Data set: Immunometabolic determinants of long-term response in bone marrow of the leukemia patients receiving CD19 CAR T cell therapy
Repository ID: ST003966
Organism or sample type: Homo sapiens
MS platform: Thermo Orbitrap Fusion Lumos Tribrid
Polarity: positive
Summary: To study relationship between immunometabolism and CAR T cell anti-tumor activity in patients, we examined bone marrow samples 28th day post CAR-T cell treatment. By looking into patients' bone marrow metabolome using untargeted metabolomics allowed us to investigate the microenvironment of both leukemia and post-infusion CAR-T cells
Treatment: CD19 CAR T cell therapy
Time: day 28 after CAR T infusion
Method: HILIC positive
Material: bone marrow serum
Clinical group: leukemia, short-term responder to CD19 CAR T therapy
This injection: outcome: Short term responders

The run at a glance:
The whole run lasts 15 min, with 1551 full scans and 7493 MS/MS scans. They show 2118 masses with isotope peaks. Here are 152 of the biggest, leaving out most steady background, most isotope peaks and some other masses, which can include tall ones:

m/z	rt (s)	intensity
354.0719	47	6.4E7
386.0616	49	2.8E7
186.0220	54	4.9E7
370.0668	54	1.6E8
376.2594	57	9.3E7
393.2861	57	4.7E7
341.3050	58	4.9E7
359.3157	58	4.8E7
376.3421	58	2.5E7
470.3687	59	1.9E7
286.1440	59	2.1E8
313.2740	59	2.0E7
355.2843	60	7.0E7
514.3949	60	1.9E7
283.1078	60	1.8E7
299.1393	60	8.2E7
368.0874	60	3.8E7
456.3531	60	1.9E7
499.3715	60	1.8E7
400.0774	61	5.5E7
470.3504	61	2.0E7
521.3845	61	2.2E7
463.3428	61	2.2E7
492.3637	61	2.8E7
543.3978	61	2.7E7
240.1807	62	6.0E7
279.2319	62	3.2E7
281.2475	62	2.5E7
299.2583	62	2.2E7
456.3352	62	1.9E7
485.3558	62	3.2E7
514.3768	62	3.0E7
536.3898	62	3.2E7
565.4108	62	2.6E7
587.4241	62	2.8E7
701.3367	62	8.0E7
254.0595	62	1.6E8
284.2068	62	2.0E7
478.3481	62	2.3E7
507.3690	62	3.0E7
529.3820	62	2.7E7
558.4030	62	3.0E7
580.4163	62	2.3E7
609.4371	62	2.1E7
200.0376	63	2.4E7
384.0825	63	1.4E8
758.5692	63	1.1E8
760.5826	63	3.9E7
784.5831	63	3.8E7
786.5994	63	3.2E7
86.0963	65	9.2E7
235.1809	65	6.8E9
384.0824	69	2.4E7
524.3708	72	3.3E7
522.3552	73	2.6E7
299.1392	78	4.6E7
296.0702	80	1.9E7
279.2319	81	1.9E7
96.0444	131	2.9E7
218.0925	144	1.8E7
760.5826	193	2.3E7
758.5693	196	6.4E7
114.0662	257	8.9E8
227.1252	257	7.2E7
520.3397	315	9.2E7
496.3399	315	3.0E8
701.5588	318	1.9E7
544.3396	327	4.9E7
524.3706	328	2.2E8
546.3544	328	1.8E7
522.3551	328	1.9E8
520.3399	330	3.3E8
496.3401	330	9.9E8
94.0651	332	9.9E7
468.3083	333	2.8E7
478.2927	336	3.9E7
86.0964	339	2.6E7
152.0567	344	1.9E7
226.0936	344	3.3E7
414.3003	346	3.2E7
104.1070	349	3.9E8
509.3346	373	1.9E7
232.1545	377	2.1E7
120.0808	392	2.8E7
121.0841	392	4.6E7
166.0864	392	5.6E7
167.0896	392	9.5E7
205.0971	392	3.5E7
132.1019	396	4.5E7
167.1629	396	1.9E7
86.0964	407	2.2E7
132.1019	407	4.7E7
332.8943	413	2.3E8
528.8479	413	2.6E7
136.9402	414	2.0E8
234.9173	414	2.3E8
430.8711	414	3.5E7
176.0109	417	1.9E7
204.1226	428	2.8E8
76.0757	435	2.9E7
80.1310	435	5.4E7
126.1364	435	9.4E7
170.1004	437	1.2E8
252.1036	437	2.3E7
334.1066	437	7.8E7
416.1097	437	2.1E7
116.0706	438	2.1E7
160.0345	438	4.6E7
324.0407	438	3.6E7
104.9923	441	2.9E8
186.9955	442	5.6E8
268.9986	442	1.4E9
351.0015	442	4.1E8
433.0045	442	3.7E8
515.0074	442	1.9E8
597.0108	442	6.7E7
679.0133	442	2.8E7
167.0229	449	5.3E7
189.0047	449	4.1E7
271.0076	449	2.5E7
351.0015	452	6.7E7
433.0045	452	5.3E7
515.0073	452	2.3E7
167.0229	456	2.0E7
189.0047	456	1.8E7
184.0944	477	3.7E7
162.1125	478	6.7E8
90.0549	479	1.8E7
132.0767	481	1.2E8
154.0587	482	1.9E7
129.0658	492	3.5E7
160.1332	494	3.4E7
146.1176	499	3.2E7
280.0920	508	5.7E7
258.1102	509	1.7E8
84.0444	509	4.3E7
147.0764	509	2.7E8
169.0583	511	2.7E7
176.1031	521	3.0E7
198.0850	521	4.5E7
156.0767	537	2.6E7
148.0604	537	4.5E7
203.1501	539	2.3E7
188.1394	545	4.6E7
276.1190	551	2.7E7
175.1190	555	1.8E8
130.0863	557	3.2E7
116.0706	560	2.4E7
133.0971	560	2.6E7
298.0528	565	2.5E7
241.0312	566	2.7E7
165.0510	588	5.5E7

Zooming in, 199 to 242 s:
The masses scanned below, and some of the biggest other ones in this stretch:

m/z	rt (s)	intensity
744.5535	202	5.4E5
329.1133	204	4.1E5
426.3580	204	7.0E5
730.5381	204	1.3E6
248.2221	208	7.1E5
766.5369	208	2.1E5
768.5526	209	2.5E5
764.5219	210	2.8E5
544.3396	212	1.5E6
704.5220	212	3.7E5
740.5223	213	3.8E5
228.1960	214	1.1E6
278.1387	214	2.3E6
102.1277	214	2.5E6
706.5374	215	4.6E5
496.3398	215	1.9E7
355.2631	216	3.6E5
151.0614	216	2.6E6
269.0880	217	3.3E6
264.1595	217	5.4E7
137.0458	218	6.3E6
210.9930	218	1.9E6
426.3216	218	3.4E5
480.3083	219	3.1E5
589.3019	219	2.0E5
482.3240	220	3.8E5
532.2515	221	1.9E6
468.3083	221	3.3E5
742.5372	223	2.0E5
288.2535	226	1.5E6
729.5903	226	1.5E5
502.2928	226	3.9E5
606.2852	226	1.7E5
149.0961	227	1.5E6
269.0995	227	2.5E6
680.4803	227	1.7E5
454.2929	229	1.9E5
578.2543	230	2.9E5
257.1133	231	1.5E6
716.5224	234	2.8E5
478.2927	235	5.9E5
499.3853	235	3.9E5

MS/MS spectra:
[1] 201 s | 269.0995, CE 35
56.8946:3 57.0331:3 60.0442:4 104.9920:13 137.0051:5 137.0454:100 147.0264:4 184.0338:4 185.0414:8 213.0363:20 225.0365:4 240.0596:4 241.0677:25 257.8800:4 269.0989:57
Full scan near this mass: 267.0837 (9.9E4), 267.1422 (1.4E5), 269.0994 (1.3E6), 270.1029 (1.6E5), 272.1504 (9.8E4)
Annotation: Best ion formula, uncertain: C17H17OS+. A better scan would help confirm this. Some main peaks are unassigned, so the spectrum may be mixed.

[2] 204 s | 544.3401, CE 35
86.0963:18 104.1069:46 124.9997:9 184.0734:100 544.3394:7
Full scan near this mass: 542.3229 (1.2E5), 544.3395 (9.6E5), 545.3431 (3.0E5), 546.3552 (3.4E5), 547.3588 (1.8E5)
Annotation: Tentatively the lipid LPC 20:4 (C28H50NO7P, [M+H]+). (p = 0.54).
Assigned peaks: m/z 544.3394 C28H51NO7P+ precursor | m/z 184.0734 C5H15NO4P+ | m/z 124.9997 C2H6O4P+ | m/z 104.1069 C5H14NO+ | m/z 86.0963 C5H12N+

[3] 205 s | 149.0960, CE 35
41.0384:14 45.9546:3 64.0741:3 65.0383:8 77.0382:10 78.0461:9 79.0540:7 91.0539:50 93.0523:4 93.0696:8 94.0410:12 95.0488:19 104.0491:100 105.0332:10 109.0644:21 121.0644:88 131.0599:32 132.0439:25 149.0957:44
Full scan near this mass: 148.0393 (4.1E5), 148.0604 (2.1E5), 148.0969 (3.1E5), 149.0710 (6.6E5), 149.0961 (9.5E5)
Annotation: The ion is C10H13O+. (p = 1.00).
Assigned peaks: m/z 149.0957 C10H13O+ precursor | m/z 121.0644 C8H9O+ (C2H4 lost) | m/z 109.0644 C7H9O+ (C3H4 lost) | m/z 105.0332 C7H5O+ (C3H8 lost) | m/z 95.0488 C6H7O+ (C4H6 lost) | m/z 94.0410 C6H6O+• | m/z 93.0696 C7H9+ (C3H4O lost) | m/z 91.0539 C7H7+ (C3H6O lost) | m/z 79.0540 C6H7+ (C4H6O lost) | m/z 77.0382 C6H5+ (C4H8O lost) | m/z 65.0383 C5H5+ (C5H8O lost) | m/z 41.0384 C3H5+
Possible structures for C10H12O [M+H]+ (probability): Anethole, CC=Cc1ccc(OC)cc1 (0.29) | other (0.71)

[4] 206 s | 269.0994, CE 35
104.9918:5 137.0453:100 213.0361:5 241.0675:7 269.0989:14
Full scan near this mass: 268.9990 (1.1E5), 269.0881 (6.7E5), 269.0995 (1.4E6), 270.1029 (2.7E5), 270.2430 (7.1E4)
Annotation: Best ion formula, uncertain: C17H17OS+. A better scan would help confirm this. Some main peaks are unassigned, so the spectrum may be mixed.

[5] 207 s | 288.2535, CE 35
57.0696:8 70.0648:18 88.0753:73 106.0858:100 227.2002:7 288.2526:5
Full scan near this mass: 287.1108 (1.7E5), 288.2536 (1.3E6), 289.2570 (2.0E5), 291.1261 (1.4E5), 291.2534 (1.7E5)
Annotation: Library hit: Lauryl diethanolamide; C16H33NO3; [M+H]+; CCCCCCCCCCCC(=O)N(CCO)CCO. Branching and double-bond position are not determined by this spectrum.
Assigned peaks: m/z 288.2526 C16H34NO3+ precursor | m/z 227.2002 C14H27O2+ (C2H7NO lost) | m/z 106.0858 C4H12NO2+ | m/z 88.0753 C4H10NO+ | m/z 70.0648 C4H8N+ | m/z 57.0696 C4H9+

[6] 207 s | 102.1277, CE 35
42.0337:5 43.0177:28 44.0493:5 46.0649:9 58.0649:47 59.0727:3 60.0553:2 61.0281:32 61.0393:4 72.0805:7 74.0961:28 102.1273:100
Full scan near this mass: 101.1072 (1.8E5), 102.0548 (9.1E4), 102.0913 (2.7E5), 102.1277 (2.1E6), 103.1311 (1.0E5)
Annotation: C6H16N+; most likely C6H15N as [M+H]+. No structure assigned. (p = 0.91).
Assigned peaks: m/z 102.1273 C6H16N+ precursor | m/z 74.0961 C4H12N+ (C2H4 lost) | m/z 72.0805 C4H10N+ (C2H6 lost) | m/z 58.0649 C3H8N+ (C3H8 lost) | m/z 46.0649 C2H8N+ (C4H8 lost) | m/z 44.0493 C2H6N+ (C4H10 lost)
Possible structures for C6H15N [M+H]+ (probability): Triethylamine, CCN(CC)CC (0.62) | other (0.38)

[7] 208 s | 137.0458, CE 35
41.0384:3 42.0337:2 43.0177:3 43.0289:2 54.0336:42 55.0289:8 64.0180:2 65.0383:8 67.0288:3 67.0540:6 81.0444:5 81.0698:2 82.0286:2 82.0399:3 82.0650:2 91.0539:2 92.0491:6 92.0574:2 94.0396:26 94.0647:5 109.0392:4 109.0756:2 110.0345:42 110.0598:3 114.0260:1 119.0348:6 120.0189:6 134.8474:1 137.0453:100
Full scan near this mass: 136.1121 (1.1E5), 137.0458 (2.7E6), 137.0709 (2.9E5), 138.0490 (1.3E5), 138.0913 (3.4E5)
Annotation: Tentative: Allopurinol (C5H4N4O, [M+H]+), Oc1ncnc2n[nH]cc12, or a close isomer.
Assigned peaks: m/z 137.0453 C5H5N4O+ precursor | m/z 119.0348 C5H3N4+ (H2O lost) | m/z 110.0345 C4H4N3O+ (HCN lost) | m/z 94.0396 C4H4N3+ (HNCO lost) | m/z 82.0399 C3H4N3+ (C2HNO lost) | m/z 82.0286 C4H4NO+ (CHN3 lost) | m/z 81.0444 C4H5N2+ (CN2O lost) | m/z 67.0288 C3H3N2+ (C2H2N2O lost) | m/z 64.0180 C4H2N+ (CH3N3O lost) | m/z 54.0336 C3H4N+ (C2HN3O lost)

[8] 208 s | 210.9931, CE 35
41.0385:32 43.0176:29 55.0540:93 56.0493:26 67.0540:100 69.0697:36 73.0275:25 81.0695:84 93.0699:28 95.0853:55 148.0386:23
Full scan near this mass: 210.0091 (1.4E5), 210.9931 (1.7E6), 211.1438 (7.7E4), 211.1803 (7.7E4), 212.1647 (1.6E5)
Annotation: Unassigned.

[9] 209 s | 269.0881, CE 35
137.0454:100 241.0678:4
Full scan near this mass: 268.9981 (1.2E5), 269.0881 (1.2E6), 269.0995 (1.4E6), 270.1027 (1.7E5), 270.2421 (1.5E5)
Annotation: Likely Inosine, O=c1nc[nH]c2c1ncn2C1OC(CO)C(O)C1O (C10H12N4O5, [M+H]+). (p = 0.74) The spectrum may be mixed.
Assigned peaks: m/z 137.0454 C5H5N4O+ (*n1cnc2c(=O)nc[nH]c21)
Possible structures for C10H12N4O5 [M+H]+ (probability): Inosine, O=c1nc[nH]c2c1ncn2C1OC(CO)C(O)C1O (0.74) | Allopurinol riboside, OCC1OC(n2ncc3c(O)ncnc32)C(O)C1O (0.13) | other (0.13)

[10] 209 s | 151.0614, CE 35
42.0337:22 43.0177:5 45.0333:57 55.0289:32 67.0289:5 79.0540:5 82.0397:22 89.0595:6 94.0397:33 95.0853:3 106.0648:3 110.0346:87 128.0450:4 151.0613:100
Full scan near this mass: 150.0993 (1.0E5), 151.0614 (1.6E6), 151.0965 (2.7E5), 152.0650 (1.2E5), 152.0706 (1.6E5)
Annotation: The ion is C6H7N4O+. (p = 1.00). Likely class: Imidazopyrimidines.
Assigned peaks: m/z 151.0613 C6H7N4O+ precursor | m/z 110.0346 C4H4N3O+ (C2H3N lost) | m/z 94.0397 C4H4N3+ (C2H3NO lost) | m/z 82.0397 C3H4N3+ (C3H3NO lost) | m/z 67.0289 C3H3N2+ (C3H4N2O lost) | m/z 55.0289 C2H3N2+ (C4H4N2O lost) | m/z 45.0333 C2H5O+ | m/z 43.0177 C2H3O+ | m/z 42.0337 C2H4N+

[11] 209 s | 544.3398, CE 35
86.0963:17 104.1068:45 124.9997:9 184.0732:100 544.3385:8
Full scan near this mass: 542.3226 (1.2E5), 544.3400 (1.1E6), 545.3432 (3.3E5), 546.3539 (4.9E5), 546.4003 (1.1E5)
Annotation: Tentatively the lipid LPC 20:4 (C28H50NO7P, [M+H]+). (p = 0.54).
Assigned peaks: m/z 544.3385 C28H51NO7P+ precursor | m/z 184.0732 C5H15NO4P+ | m/z 124.9997 C2H6O4P+ | m/z 104.1068 C5H14NO+ | m/z 86.0963 C5H12N+

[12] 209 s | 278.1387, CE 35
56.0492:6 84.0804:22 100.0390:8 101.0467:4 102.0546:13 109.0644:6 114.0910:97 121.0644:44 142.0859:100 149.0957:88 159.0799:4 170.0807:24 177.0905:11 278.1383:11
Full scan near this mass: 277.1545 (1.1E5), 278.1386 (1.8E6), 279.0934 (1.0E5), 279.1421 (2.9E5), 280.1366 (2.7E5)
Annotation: The ion is C15H20NO4+. (p = 0.99). Likely class: Carboxylic acids and derivatives.
Assigned peaks: m/z 278.1383 C15H20NO4+ precursor | m/z 177.0905 C11H13O2+ | m/z 170.0807 C8H12NO3+ | m/z 159.0799 C11H11O+ | m/z 149.0957 C10H13O+ | m/z 142.0859 C7H12NO2+ | m/z 121.0644 C8H9O+ | m/z 114.0910 C6H12NO+ | m/z 109.0644 C7H9O+ | m/z 102.0546 C4H8NO2+ | m/z 100.0390 C4H6NO2+ | m/z 84.0804 C5H10N+ | m/z 56.0492 C3H6N+

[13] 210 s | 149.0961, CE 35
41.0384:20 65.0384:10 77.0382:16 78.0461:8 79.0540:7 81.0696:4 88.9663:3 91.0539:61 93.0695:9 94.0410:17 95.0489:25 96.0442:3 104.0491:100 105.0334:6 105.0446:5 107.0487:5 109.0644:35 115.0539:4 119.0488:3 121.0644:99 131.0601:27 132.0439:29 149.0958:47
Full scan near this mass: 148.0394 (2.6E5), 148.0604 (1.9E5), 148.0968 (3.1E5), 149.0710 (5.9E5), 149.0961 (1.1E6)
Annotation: The ion is C10H13O+. (p = 1.00).
Assigned peaks: m/z 149.0958 C10H13O+ precursor | m/z 121.0644 C8H9O+ (C2H4 lost) | m/z 109.0644 C7H9O+ (C3H4 lost) | m/z 107.0487 C7H7O+ (C3H6 lost) | m/z 105.0334 C7H5O+ (C3H8 lost) | m/z 95.0489 C6H7O+ (C4H6 lost) | m/z 94.0410 C6H6O+• | m/z 93.0695 C7H9+ (C3H4O lost) | m/z 91.0539 C7H7+ (C3H6O lost) | m/z 79.0540 C6H7+ (C4H6O lost) | m/z 77.0382 C6H5+ (C4H8O lost) | m/z 65.0384 C5H5+ (C5H8O lost) | m/z 41.0384 C3H5+
Possible structures for C10H12O [M+H]+ (probability): Anethole, CC=Cc1ccc(OC)cc1 (0.29) | other (0.71)

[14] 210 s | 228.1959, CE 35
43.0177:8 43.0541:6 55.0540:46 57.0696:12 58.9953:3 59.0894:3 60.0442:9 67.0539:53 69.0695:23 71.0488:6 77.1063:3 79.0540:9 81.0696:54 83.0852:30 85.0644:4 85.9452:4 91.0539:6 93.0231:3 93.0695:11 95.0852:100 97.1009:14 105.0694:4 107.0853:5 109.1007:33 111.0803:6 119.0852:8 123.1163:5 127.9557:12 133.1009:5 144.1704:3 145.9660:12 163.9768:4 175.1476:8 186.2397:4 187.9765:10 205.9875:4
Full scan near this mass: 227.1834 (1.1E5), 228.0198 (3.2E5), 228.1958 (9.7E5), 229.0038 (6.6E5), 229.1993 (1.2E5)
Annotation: The ion is C13H26NO2+. (p = 1.00).
Assigned peaks: m/z 175.1476 C13H19+ (2 H2O + NH3 lost) | m/z 133.1009 C10H13+ | m/z 123.1163 C9H15+ | m/z 119.0852 C9H11+ | m/z 111.0803 C7H11O+ | m/z 109.1007 C8H13+ | m/z 107.0853 C8H11+ | m/z 105.0694 C8H9+ | m/z 97.1009 C7H13+ | m/z 95.0852 C7H11+ | m/z 93.0695 C7H9+ | m/z 91.0539 C7H7+ | m/z 83.0852 C6H11+ | m/z 81.0696 C6H9+ | m/z 79.0540 C6H7+ | m/z 71.0488 C4H7O+ | m/z 69.0695 C5H9+ | m/z 67.0539 C5H7+ | m/z 60.0442 C2H6NO+ | m/z 57.0696 C4H9+ | m/z 55.0540 C4H7+ | m/z 43.0541 C3H7+ | m/z 43.0177 C2H3O+

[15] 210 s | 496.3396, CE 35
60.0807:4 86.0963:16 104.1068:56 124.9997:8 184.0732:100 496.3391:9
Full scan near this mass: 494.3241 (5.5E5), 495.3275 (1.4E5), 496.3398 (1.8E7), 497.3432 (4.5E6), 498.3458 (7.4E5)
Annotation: Level 3: LPC 16:0 | C24H50NO7P | [M+H]+. Branching and the place of the chain on the backbone are not determined.
Assigned peaks: m/z 496.3391 C24H51NO7P+ precursor | m/z 184.0732 C5H15NO4P+ | m/z 124.9997 C2H6O4P+ | m/z 104.1068 C5H14NO+ | m/z 86.0963 C5H12N+

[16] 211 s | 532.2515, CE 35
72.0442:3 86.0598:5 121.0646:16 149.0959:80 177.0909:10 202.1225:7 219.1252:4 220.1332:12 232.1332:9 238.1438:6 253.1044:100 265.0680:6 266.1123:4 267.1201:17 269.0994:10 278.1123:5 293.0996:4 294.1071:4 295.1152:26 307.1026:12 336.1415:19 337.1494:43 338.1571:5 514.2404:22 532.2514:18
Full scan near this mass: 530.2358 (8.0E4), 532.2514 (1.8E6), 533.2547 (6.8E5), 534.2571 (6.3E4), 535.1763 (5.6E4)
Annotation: Fragments with one fitting formula: 149.0959 C10H13O+, 121.0646 C8H9O+.

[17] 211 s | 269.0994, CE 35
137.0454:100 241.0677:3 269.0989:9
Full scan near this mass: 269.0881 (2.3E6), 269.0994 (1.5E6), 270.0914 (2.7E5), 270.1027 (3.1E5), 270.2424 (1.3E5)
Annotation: The ion is C17H17OS+. A better scan would help confirm this. Some main peaks are unassigned, so the spectrum may be mixed. The spectrum may be mixed.

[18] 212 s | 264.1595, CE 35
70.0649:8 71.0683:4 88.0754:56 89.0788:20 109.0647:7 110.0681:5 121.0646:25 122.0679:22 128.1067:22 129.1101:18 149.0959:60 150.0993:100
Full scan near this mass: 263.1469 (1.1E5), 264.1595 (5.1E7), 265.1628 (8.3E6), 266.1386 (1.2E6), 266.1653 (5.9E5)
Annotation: C15H22NO3+; most likely C15H21NO3 as [M+H]+. No structure assigned. (p = 0.96).
Assigned peaks: m/z 149.0959 C10H13O+ | m/z 128.1067 C7H14NO+ | m/z 121.0646 C8H9O+ | m/z 109.0647 C7H9O+ | m/z 88.0754 C4H10NO+ | m/z 70.0649 C4H8N+
Possible structures for C15H21NO3 [M+H]+ (probability): 1-(4-methoxyphenyl)-2-methyl-2-morpholin-4-ylpropan-1-one, COc1ccc(C(=O)C(C)(C)N2CCOCC2)cc1 (0.27) | 1-(3-methoxyphenyl)-2-methyl-2-morpholin-4-ylpropan-1-one, COc1cccc(C(=O)C(C)(C)N2CCOCC2)c1 (0.05) | 2-(4-methoxyphenyl)-2-methyl-1-morpholin-4-ylpropan-1-one, COc1ccc(C(C)(C)C(=O)N2CCOCC2)cc1 (0.04) | other (0.64)

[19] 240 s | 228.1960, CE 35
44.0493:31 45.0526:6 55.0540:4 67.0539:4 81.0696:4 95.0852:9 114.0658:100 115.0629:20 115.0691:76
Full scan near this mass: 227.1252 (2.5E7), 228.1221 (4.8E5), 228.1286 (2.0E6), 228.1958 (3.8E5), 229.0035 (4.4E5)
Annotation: The ion is C13H26NO2+. A better scan would help confirm this. Some main peaks are unassigned, so the spectrum may be mixed. The spectrum may be mixed.

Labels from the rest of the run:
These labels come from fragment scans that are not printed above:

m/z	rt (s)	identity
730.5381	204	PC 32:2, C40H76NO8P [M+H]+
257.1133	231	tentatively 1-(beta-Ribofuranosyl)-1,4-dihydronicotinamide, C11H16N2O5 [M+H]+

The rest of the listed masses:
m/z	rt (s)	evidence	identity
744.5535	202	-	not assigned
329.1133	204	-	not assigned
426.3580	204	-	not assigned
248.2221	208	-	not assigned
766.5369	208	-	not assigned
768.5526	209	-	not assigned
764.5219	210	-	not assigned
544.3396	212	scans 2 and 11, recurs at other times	tentatively LPC 20:4, C28H50NO7P [M+H]+ (perhaps background, or a peak's tail)
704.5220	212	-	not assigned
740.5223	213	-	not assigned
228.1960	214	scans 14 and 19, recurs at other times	C13H26NO2+ (perhaps background, or a peak's tail)
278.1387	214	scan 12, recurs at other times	C15H20NO4+ (perhaps background, or a peak's tail)
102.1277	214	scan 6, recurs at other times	probably C6H15N [M+H]+ (perhaps background, or a peak's tail)
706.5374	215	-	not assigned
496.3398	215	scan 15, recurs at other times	LPC 16:0, C24H50NO7P [M+H]+ (perhaps background, or a peak's tail)
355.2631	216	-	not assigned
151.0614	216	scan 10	C6H7N4O+
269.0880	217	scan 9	likely Inosine, C10H12N4O5 [M+H]+ (the spectrum may be mixed)
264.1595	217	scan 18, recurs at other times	probably C15H21NO3 [M+H]+ (perhaps background, or a peak's tail)
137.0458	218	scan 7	tentatively Allopurinol or an isomer, C5H4N4O [M+H]+
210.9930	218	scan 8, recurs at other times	not assigned (perhaps background, or a peak's tail)
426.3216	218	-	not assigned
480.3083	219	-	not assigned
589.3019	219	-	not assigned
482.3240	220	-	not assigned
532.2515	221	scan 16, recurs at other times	not assigned (perhaps background, or a peak's tail)
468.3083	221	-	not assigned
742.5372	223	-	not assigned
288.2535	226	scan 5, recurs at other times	putatively Lauryl diethanolamide or an isomer, C16H33NO3 [M+H]+, usually a lab contaminant (perhaps background, or a peak's tail)
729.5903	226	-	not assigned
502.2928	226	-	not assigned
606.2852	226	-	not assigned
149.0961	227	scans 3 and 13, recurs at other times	C10H13O+ (perhaps background, or a peak's tail)
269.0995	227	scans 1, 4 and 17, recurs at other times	tentatively C17H17OS+ (the spectrum may be mixed) (perhaps background, or a peak's tail)
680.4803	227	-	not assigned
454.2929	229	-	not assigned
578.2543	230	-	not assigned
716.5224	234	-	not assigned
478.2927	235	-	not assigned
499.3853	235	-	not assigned